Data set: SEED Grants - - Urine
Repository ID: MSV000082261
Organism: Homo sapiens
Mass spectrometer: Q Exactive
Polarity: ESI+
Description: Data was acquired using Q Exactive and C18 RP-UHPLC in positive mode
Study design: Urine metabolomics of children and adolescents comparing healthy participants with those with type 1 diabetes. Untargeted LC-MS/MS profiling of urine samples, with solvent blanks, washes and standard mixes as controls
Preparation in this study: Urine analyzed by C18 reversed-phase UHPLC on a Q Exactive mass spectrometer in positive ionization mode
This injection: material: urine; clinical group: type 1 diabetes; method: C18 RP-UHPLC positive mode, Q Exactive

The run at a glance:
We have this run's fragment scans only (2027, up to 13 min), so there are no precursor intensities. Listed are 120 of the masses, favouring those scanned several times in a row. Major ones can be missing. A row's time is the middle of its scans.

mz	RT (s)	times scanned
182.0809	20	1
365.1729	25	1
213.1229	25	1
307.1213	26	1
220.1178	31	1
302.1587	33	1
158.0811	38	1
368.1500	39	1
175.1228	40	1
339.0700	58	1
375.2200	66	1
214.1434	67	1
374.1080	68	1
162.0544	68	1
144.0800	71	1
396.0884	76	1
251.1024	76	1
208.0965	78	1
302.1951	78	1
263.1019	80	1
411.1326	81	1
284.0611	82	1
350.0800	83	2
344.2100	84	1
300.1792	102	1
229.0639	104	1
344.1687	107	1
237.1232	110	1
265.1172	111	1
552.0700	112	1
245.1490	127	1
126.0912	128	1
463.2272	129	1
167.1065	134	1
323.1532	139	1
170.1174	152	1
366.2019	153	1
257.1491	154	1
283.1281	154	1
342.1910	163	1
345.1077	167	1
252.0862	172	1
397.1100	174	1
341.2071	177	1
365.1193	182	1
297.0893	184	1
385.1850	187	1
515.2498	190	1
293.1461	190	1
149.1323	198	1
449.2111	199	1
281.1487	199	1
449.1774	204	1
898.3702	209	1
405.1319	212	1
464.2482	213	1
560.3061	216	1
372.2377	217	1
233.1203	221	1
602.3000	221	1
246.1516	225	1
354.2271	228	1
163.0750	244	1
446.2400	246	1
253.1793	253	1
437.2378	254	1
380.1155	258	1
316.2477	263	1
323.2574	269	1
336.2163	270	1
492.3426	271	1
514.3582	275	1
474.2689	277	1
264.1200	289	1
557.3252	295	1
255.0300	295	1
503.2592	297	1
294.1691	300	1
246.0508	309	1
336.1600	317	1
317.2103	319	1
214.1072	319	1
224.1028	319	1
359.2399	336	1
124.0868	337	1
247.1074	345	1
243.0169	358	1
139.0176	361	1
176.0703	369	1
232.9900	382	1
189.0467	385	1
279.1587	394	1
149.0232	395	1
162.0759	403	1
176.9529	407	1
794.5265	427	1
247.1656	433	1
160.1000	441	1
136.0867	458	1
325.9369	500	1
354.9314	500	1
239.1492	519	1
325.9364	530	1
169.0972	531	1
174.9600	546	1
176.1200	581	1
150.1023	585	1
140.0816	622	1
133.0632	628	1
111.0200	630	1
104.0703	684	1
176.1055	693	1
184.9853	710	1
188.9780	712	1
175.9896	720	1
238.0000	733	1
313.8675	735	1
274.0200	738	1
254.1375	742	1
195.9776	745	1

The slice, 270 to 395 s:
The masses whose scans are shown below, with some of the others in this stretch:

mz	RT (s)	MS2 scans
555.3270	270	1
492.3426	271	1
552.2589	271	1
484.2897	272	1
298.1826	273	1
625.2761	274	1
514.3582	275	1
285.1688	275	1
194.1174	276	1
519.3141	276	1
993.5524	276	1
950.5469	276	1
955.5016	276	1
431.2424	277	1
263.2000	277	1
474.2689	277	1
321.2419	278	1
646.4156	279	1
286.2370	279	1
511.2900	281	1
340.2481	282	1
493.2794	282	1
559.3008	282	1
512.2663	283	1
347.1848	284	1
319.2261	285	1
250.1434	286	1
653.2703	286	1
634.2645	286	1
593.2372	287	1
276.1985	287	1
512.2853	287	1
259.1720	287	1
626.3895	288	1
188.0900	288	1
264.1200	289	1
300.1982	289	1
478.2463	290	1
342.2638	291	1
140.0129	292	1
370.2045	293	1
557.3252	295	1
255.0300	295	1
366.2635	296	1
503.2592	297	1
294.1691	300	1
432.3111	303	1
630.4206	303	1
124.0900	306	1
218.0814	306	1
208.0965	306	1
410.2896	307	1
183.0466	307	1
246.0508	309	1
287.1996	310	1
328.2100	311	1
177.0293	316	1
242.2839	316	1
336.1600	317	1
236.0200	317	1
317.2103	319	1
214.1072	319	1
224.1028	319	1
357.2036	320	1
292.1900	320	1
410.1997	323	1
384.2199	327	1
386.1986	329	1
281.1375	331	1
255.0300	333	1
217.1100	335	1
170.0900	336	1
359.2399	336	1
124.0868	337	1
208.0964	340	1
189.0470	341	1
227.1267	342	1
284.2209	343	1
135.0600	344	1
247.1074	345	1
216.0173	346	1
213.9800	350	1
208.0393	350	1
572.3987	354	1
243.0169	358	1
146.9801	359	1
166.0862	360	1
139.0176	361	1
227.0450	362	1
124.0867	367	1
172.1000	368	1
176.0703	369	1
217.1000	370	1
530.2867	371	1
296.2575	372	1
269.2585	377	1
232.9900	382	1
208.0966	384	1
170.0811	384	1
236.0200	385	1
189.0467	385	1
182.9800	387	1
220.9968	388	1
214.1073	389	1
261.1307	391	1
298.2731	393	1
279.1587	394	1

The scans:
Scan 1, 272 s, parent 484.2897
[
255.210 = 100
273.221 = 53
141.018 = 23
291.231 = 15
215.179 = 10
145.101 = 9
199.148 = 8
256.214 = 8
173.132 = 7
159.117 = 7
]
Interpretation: Likely Androsterone glucuronide, CC12CCC3C(CCC4CC(OC5OC(C(=O)O)C(O)C(O)C5O)CCC43C)C1CCC2=O or a close isomer (C25H38O8, [M+NH4]+). Confidence 0.75. Likely class: Steroids and steroid derivatives.
Peak formulas, by exact mass: 141.018 = C6H5O4+; 145.101 = C11H13+; 159.117 = C12H15+; 173.132 = C13H17+; 199.148 = C15H19+; 215.179 = C16H23+; 255.210 = C19H27+; 273.221 = C19H29O+; 291.231 = C19H31O2+

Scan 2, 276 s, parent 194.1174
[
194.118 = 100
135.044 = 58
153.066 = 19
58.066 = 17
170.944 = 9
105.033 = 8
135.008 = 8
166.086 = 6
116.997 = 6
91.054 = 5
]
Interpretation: Composition C11H16NO2+; not identified further. Confidence 0.96.
Peak formulas, by exact mass: 58.066 = C3H8N+; 91.054 = C7H7+; 105.033 = C7H5O+ (C4H11NO lost); 135.044 = C8H7O2+ (C3H9N lost); 166.086 = C9H12NO2+ (C2H4 lost); 194.118 = precursor

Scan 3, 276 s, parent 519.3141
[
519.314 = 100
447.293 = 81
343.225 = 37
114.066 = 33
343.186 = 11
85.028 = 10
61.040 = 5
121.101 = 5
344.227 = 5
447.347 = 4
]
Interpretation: C24H48NaO10+; most likely C24H48O10 as [M+Na]+. No structure assigned. Another ion of the same compound would help confirm this. Confidence 0.90.
Peak formulas, by exact mass: 85.028 = C4H5O2+; 121.101 = C9H13+; 519.314 = precursor

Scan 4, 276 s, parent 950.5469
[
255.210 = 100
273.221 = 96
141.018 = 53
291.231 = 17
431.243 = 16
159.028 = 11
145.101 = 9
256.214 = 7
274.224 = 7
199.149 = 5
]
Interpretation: Elutes with scan 1, and together they fit one molecule, C25H38O8, as [M+NH4]+ there and [2M+NH4]+ here. [2M+NH4]+ of C25H38O8; a weak lead is Androsterone glucuronide, CC12CCC3C(CCC4CC(OC5OC(C(=O)O)C(O)C(O)C5O)CCC43C)C1CCC2=O or something close to it. Confidence 0.68. Likely class: Steroids and steroid derivatives. Another ion of the same compound would help confirm this.
Peak formulas, by exact mass: 141.018 = C6H5O4+; 145.101 = C11H13+; 159.028 = C6H7O5+; 199.149 = C15H19+; 255.210 = C19H27+; 273.221 = C19H29O+; 291.231 = C19H31O2+; 431.243 = C25H35O6+

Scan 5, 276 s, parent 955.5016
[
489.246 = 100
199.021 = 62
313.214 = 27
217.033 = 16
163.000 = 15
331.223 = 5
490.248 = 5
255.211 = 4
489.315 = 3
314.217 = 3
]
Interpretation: Appears at about the same time as scan 1, and together they fit one molecule, C25H38O8, as [M+NH4]+ there and [2M+Na]+ here. The ion is then C50H76NaO16+.
Peak formulas, by exact mass: 163.000 = C6H4NaO4+; 199.021 = C6H8NaO6+; 217.033 = C6H10NaO7+; 313.214 = C19H30NaO2+; 331.223 = C19H32NaO3+

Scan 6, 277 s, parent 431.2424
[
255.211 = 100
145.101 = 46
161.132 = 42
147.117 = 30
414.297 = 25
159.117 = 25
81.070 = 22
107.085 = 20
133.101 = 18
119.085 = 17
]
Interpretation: Elutes with scan 1, and together they fit one molecule, C25H38O8, as [M+NH4]+ there and [M+H-2H2O]+ here. Likely Androsterone glucuronide, CC12CCC3C(CCC4CC(OC5OC(C(=O)O)C(O)C(O)C5O)CCC43C)C1CCC2=O or a close isomer (C25H38O8, [M+H-2H2O]+). Confidence 0.79.
Peak formulas, by exact mass: 81.070 = C6H9+; 107.085 = C8H11+; 119.085 = C9H11+; 133.101 = C10H13+; 145.101 = C11H13+; 147.117 = C11H15+; 159.117 = C12H15+; 161.132 = C12H17+; 255.211 = C19H27+

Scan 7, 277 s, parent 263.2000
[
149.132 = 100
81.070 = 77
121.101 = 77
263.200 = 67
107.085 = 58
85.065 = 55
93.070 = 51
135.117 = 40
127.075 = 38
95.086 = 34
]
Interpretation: Composition C17H27O2+; not identified further. Confidence 1.00.
Peak formulas, by exact mass: 81.070 = C6H9+; 85.065 = C5H9O+; 93.070 = C7H9+; 95.086 = C7H11+; 107.085 = C8H11+; 121.101 = C9H13+; 127.075 = C7H11O2+; 135.117 = C10H15+; 149.132 = C11H17+; 263.200 = precursor

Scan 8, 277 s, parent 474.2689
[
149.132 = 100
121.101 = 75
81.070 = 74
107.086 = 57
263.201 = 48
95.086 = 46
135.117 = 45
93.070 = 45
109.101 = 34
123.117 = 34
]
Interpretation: C23H40NO9+; most likely C23H36O9 as [M+NH4]+. No structure assigned. Confidence 0.95.
Peak formulas, by exact mass: 81.070 = C6H9+; 93.070 = C7H9+; 95.086 = C7H11+; 107.086 = C8H11+; 109.101 = C8H13+; 121.101 = C9H13+; 123.117 = C9H15+; 135.117 = C10H15+; 149.132 = C11H17+; 263.201 = C17H27O2+

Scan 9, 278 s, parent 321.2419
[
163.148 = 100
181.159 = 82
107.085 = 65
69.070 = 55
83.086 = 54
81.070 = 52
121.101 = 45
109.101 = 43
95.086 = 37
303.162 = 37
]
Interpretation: Composition C20H33O3+; not identified further. Confidence 1.00.
Peak formulas, by exact mass: 69.070 = C5H9+; 81.070 = C6H9+; 83.086 = C6H11+; 95.086 = C7H11+; 107.085 = C8H11+; 109.101 = C8H13+; 121.101 = C9H13+; 163.148 = C12H19+; 181.159 = C12H21O+
Candidates for C20H32O3 [M+H]+, with the chance of each: CCC(C)C=C(C)CC(C)CC(C)c1oc(=O)c(C)c(O)c1C 0.12; not listed 0.88

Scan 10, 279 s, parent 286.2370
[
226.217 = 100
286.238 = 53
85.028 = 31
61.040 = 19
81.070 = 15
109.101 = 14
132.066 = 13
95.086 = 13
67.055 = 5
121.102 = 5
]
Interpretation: Best formula C16H31NO3 as [M+H]+; not identified further.
Peak formulas, by exact mass: 67.055 = C5H7+; 81.070 = C6H9+; 85.028 = C4H5O2+; 95.086 = C7H11+; 109.101 = C8H13+; 121.102 = C9H13+; 132.066 = C5H10NO3+; 226.217 = C14H28NO+ (C2H4O2 lost); 286.238 = precursor

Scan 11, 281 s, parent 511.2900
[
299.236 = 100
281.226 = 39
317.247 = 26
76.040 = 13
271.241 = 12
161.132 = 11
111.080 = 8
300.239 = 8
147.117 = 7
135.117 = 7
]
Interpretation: C27H43O9+; most likely C27H42O9 as [M+H]+. No structure assigned. Confidence 0.90. Likely class: Steroids and steroid derivatives.
Peak formulas, by exact mass: 111.080 = C7H11O+; 135.117 = C10H15+; 147.117 = C11H15+; 161.132 = C12H17+; 271.241 = C20H31+; 281.226 = C21H29+; 299.236 = C21H31O+; 317.247 = C21H33O2+

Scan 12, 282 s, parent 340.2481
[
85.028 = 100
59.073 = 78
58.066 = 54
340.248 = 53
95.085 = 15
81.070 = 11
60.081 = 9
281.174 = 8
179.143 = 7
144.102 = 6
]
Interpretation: [M+H]+ of CAR 12:2, C19H33NO4 (rule-based lipid annotation).
Peak formulas, by exact mass: 58.066 = C3H8N+; 60.081 = C3H10N+; 81.070 = C6H9+; 85.028 = C4H5O2+; 95.085 = C7H11+; 144.102 = C7H14NO2+; 179.143 = C12H19O+; 281.174 = C16H25O4+ (C3H9N lost); 340.248 = precursor

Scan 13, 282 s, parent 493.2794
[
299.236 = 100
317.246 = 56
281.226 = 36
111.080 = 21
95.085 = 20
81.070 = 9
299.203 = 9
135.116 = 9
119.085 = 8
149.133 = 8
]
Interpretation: Appears at about the same time as scan 11, and together they fit one molecule, C27H42O9, as [M+H]+ there and [M+H-H2O]+ here. That would make the ion C27H41O8+.
Peak formulas, by exact mass: 81.070 = C6H9+; 95.085 = C7H11+; 111.080 = C7H11O+; 119.085 = C9H11+; 135.116 = C10H15+; 149.133 = C11H17+; 281.226 = C21H29+; 299.236 = C21H31O+; 317.246 = C21H33O2+

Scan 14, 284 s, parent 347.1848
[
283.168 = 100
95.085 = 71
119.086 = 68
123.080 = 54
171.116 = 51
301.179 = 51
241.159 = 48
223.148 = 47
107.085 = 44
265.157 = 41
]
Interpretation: Composition C20H27O5+; not identified further. Confidence 1.00.
Peak formulas, by exact mass: 95.085 = C7H11+; 107.085 = C8H11+; 119.086 = C9H11+; 123.080 = C8H11O+; 171.116 = C13H15+; 223.148 = C17H19+; 241.159 = C17H21O+; 265.157 = C19H21O+; 283.168 = C19H23O2+ (CH2O2 + H2O lost); 301.179 = C19H25O3+ (CH2O2 lost)

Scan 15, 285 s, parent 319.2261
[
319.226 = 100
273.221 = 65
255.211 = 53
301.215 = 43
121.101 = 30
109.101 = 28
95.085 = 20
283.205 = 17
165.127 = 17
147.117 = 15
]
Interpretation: Composition C20H31O3+; not identified further. Confidence 1.00. Likely class: Prenol lipids.
Peak formulas, by exact mass: 95.085 = C7H11+; 109.101 = C8H13+; 121.101 = C9H13+; 147.117 = C11H15+; 165.127 = C11H17O+; 255.211 = C19H27+ (CH2O2 + H2O lost); 273.221 = C19H29O+ (CH2O2 lost); 283.205 = C20H27O+ (2 H2O lost); 301.215 = C20H29O2+ (H2O lost); 319.226 = precursor

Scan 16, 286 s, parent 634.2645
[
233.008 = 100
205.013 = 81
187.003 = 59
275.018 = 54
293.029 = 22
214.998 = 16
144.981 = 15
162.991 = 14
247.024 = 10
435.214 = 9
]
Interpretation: Tentative formulas, best first: C30H45NNaO10S+, score 0.17. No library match.

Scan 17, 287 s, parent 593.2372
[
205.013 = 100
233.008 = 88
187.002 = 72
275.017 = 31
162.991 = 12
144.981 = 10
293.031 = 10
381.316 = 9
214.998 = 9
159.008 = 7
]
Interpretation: Tentative formulas, best first: C28H44NaO8P2+, score 0.24. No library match.

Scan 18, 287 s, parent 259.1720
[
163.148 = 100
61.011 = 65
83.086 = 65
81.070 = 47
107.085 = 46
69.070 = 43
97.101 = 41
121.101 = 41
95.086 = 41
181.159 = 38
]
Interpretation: Tentative formulas, best first: C14H27O2S+, score 0.58. Assuming C14H27O2S+: peaks explained: 181.159 C12H21O+, 163.148 C12H19+, 121.101 C9H13+, 107.085 C8H11+, 97.101 C7H13+, 95.086 C7H11+, 83.086 C6H11+, 81.070 C6H9+, 69.070 C5H9+, 61.011 C2H5S+. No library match.

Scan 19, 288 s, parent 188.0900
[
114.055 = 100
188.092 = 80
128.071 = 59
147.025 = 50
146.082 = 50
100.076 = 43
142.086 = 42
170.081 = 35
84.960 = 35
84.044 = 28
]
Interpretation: C8H14NO4+; most likely C8H13NO4 as [M+H]+. No structure assigned. Confidence 0.79.
Peak formulas, by exact mass: 84.044 = C4H6NO+; 100.076 = C5H10NO+ (C3H4O3 lost); 114.055 = C5H8NO2+ (C3H6O2 lost); 128.071 = C6H10NO2+ (C2H4O2 lost); 142.086 = C7H12NO2+ (CH2O2 lost); 146.082 = C6H12NO3+ (C2H2O lost); 170.081 = C8H12NO3+ (H2O lost); 188.092 = precursor

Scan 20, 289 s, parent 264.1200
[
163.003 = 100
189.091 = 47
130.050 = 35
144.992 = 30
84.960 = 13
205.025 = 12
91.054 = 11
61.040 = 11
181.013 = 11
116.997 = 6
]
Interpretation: Losses from the precursor: C8H13NO5 to 61.040. Low-mass fragments fit 130.050 C5H8NO3+, 91.054 C7H7+. No confident formula. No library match.

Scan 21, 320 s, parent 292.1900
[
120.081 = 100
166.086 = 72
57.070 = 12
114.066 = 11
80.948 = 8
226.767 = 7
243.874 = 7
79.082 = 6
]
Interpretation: [M+H]+ of C17H25NO3, probably Phe-C8:0, CCCCCCCC(=O)NC(Cc1ccccc1)C(=O)O. Confidence 0.71. Likely class: Carboxylic acids and derivatives.
Peak formulas, by exact mass: 57.070 = C4H9+ (piece *CCCC); 120.081 = C8H10N+ phenylalanine immonium; 166.086 = C9H12NO2+ (piece *NC(Cc1ccccc1)C(=O)O)
Candidates for C17H25NO3 [M+H]+, with the chance of each: Phe-C8:0, CCCCCCCC(=O)NC(Cc1ccccc1)C(=O)O 0.71; not listed 0.29

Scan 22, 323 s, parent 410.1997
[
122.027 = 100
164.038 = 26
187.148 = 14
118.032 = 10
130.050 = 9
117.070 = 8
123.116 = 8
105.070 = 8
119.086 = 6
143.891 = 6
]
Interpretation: C21H32NO5S+; most likely C21H31NO5S as [M+H]+. No structure assigned. Confidence 0.74.
Peak formulas, by exact mass: 105.070 = C8H9+; 117.070 = C9H9+; 118.032 = C4H8NOS+; 119.086 = C9H11+; 122.027 = C3H8NO2S+; 123.116 = C9H15+; 130.050 = C5H8NO3+; 164.038 = C5H10NO3S+; 187.148 = C14H19+
Candidates for C21H31NO5S [M+H]+, with the chance of each: CCCCCC=CC=CC=CC=CC(CC(=O)O)SCC(NC(C)=O)C(=O)O (in silico) 0.20; not listed 0.80

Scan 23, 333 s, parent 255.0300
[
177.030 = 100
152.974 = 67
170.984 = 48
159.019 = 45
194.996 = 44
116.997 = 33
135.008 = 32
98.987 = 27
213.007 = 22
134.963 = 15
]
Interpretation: No confident formula. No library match.

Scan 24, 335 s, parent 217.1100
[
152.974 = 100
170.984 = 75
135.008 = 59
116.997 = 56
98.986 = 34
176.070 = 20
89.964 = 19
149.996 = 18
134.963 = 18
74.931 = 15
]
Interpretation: No confident formula. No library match.

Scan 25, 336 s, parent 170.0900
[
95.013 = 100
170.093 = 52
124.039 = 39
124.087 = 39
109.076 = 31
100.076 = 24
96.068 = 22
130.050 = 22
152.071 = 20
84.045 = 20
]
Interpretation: Low-mass fragments fit 100.076 C5H10NO+. No confident formula. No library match.

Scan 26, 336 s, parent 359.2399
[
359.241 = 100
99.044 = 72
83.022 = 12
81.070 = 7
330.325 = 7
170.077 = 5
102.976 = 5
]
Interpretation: C17H36NaO6+; most likely C17H36O6 as [M+Na]+. No structure assigned. Confidence 0.78. Likely class: Organooxygen compounds. Another ion of the same compound would help confirm this.
Peak formulas, by exact mass: 81.070 = C6H9+; 99.044 = C5H7O2+; 359.241 = precursor

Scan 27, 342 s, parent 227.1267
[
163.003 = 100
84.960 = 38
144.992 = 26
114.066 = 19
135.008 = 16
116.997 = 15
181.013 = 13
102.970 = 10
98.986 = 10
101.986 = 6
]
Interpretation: Low-mass fragments fit 114.066 C4H8N3O+. No confident formula. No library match.

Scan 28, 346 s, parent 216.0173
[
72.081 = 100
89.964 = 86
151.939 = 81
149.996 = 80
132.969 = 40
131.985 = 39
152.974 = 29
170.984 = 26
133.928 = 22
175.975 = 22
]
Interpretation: Likely inorganic or metal-containing ion. Confidence 0.80.

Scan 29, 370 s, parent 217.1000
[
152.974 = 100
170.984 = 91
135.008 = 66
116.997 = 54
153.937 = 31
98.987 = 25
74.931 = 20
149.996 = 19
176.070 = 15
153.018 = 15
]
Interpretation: No confident formula. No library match.

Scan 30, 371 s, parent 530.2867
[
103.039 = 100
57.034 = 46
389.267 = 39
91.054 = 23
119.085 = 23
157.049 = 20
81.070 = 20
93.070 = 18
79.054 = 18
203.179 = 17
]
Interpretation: Composition C26H45NO8P+; not identified further. Confidence 0.92. Likely class: Glycerophospholipids.
Peak formulas, by exact mass: 57.034 = C3H5O+; 79.054 = C6H7+; 81.070 = C6H9+; 91.054 = C7H7+; 93.070 = C7H9+; 103.039 = C4H7O3+; 119.085 = C9H11+; 157.049 = C7H9O4+; 203.179 = C15H23+; 389.267 = C24H37O4+

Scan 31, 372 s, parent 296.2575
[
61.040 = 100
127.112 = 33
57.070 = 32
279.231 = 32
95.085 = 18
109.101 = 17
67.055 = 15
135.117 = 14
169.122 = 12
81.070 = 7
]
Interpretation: Best ion formula, uncertain: C18H34NO2+. This spectrum alone may not be enough to confirm it. Confidence 0.60.
Peak formulas, by exact mass: 57.070 = C4H9+; 67.055 = C5H7+; 81.070 = C6H9+; 95.085 = C7H11+; 109.101 = C8H13+; 127.112 = C8H15O+; 135.117 = C10H15+; 169.122 = C10H17O2+; 279.231 = C18H31O2+ (NH3 lost)

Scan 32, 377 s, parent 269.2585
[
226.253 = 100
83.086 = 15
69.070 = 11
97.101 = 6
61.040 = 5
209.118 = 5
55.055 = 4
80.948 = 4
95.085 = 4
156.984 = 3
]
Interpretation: Best ion formula, uncertain: C16H33N2O+. Confidence 0.66.
Peak formulas, by exact mass: 55.055 = C4H7+; 69.070 = C5H9+; 83.086 = C6H11+; 97.101 = C7H13+; 226.253 = C15H32N+ (HNCO lost)

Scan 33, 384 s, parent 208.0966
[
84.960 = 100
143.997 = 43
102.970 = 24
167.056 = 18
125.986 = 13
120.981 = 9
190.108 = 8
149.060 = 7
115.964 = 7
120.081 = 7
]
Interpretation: Reads as calcium adduct ion (CaC5H18N3O3+). Confidence 0.60.

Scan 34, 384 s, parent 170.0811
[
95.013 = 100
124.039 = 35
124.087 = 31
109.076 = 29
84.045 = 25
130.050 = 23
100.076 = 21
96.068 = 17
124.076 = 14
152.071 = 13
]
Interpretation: Composition C8H12NO3+; not identified further. Confidence 1.00.
Peak formulas, by exact mass: 84.045 = C4H6NO+ (C4H6O2 lost); 95.013 = C5H3O2+ (C3H9NO lost); 100.076 = C5H10NO+ (C3H2O2 lost); 124.039 = C6H6NO2+ (C2H6O lost); 124.076 = C7H10NO+ (CH2O2 lost); 130.050 = C5H8NO3+ (C3H4 lost); 152.071 = C8H10NO2+ (H2O lost)

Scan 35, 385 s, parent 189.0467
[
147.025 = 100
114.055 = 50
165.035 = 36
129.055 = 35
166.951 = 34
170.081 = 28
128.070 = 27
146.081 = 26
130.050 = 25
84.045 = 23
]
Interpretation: Low-mass fragments fit 130.050 C5H8NO3+, 129.055 C6H9O3+, 114.055 C5H8NO2+. No confident formula. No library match.

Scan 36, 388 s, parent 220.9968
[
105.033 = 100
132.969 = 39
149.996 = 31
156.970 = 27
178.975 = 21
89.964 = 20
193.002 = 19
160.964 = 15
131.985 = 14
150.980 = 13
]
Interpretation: Losses from the precursor: CO to 193.002. No confident formula. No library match.

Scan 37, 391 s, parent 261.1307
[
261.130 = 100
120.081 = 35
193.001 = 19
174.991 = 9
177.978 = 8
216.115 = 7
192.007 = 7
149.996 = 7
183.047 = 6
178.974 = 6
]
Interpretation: Low-mass fragments fit 120.081 C8H10N+. Often a marker: 120.081 (phenylalanine immonium); isomers are possible. No confident formula. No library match.

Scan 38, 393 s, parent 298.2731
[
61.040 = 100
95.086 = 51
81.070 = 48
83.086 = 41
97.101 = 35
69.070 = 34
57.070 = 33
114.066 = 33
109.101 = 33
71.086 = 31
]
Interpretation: Composition C18H36NO2+; not identified further. Confidence 1.00.
Peak formulas, by exact mass: 57.070 = C4H9+; 69.070 = C5H9+; 71.086 = C5H11+; 81.070 = C6H9+; 83.086 = C6H11+; 95.086 = C7H11+; 97.101 = C7H13+; 109.101 = C8H13+

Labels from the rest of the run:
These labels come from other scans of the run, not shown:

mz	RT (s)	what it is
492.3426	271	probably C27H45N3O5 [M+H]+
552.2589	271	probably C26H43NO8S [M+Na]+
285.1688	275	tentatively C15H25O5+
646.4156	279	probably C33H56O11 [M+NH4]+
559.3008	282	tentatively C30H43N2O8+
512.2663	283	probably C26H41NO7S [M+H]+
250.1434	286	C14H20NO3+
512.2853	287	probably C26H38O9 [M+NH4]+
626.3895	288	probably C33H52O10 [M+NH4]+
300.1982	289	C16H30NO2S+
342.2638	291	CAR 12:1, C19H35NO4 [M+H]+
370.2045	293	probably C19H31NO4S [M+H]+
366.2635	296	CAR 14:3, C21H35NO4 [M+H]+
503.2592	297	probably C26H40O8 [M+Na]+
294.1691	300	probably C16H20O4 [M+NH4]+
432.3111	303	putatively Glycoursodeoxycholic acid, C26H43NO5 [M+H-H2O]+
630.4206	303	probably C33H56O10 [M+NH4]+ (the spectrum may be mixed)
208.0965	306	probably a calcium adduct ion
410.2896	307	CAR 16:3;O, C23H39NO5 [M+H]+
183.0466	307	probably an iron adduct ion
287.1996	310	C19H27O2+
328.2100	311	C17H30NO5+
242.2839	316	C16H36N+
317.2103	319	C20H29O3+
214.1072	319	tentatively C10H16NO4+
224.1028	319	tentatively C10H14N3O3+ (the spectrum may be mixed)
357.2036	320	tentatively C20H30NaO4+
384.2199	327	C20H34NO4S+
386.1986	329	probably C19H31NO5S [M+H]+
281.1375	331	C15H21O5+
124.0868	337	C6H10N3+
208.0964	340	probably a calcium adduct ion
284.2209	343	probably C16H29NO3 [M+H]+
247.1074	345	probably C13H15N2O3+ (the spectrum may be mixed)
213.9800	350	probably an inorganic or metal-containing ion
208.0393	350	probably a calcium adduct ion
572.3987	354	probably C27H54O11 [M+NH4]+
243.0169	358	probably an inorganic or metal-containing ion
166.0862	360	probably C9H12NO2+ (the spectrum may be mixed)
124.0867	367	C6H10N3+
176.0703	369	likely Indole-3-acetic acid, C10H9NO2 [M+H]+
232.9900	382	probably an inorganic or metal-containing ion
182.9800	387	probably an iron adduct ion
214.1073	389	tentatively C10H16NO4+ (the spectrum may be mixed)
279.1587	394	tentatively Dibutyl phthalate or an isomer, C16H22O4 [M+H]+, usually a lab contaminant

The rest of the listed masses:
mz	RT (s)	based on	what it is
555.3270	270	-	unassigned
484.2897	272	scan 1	likely Androsterone glucuronide or an isomer, C25H38O8 [M+NH4]+
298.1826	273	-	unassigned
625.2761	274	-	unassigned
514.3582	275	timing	probably [M+NH4]+ of the molecule that gives 519.3141 (C24H48O10)
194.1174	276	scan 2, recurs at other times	C11H16NO2+ (perhaps background, or a peak's tail)
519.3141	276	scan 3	probably C24H48O10 [M+Na]+
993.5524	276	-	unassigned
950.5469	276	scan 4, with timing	probably [2M+NH4]+ of the molecule that gives 484.2897 (likely Androsterone glucuronide or an isomer)
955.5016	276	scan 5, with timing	probably [2M+Na]+ of the molecule that gives 484.2897 (likely Androsterone glucuronide or an isomer)
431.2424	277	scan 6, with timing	probably [M+H-2H2O]+ of the molecule that gives 484.2897 (likely Androsterone glucuronide or an isomer)
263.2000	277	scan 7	C17H27O2+
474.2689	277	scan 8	probably C23H36O9 [M+NH4]+
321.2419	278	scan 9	C20H33O3+
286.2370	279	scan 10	probably C16H31NO3 [M+H]+
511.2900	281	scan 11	probably C27H42O9 [M+H]+
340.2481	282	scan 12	CAR 12:2, C19H33NO4 [M+H]+
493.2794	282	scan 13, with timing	probably [M+H-H2O]+ of the molecule that gives 511.2900 (C27H42O9)
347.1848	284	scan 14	C20H27O5+
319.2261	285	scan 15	C20H31O3+
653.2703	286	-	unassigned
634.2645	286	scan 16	unassigned
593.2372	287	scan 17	unassigned
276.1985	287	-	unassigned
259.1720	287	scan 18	unassigned
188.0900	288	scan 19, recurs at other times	probably C8H13NO4 [M+H]+ (perhaps background, or a peak's tail)
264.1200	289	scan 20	unassigned
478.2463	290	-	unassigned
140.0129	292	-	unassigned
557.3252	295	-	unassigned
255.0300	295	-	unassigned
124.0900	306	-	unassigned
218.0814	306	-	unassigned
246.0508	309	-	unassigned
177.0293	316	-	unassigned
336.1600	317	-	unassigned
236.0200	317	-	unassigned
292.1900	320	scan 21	likely Phe-C8:0, C17H25NO3 [M+H]+
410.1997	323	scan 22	probably C21H31NO5S [M+H]+
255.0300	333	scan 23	unassigned
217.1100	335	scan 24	unassigned
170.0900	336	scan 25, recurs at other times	unassigned (perhaps background, or a peak's tail)
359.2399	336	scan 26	probably C17H36O6 [M+Na]+
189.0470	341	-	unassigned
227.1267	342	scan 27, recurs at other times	unassigned (perhaps background, or a peak's tail)
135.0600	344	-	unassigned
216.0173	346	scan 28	probably an inorganic or metal-containing ion
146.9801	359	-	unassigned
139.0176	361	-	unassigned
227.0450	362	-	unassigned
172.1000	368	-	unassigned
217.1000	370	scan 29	unassigned
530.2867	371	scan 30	C26H45NO8P+
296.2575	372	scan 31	tentatively C18H34NO2+
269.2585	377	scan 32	tentatively C16H33N2O+
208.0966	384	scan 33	probably a calcium adduct ion
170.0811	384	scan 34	C8H12NO3+
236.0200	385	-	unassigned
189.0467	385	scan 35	unassigned
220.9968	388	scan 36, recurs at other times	unassigned (perhaps background, or a peak's tail)
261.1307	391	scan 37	unassigned
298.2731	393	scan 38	C18H36NO2+

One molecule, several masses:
- At 272 s, 4 masses probably come from one molecule, likely Androsterone glucuronide or an isomer (C25H38O8): 484.2897 [M+NH4]+, 431.2424 [M+H-2H2O]+, 955.5016 [2M+Na]+ and 950.5469 [2M+NH4]+.
- At 276 s, 2 masses probably come from one molecule, C24H48O10: 519.3141 [M+Na]+ and 514.3582 [M+NH4]+.
- At 281 s, 2 masses probably come from one molecule, C27H42O9: 511.2900 [M+H]+ and 493.2794 [M+H-H2O]+.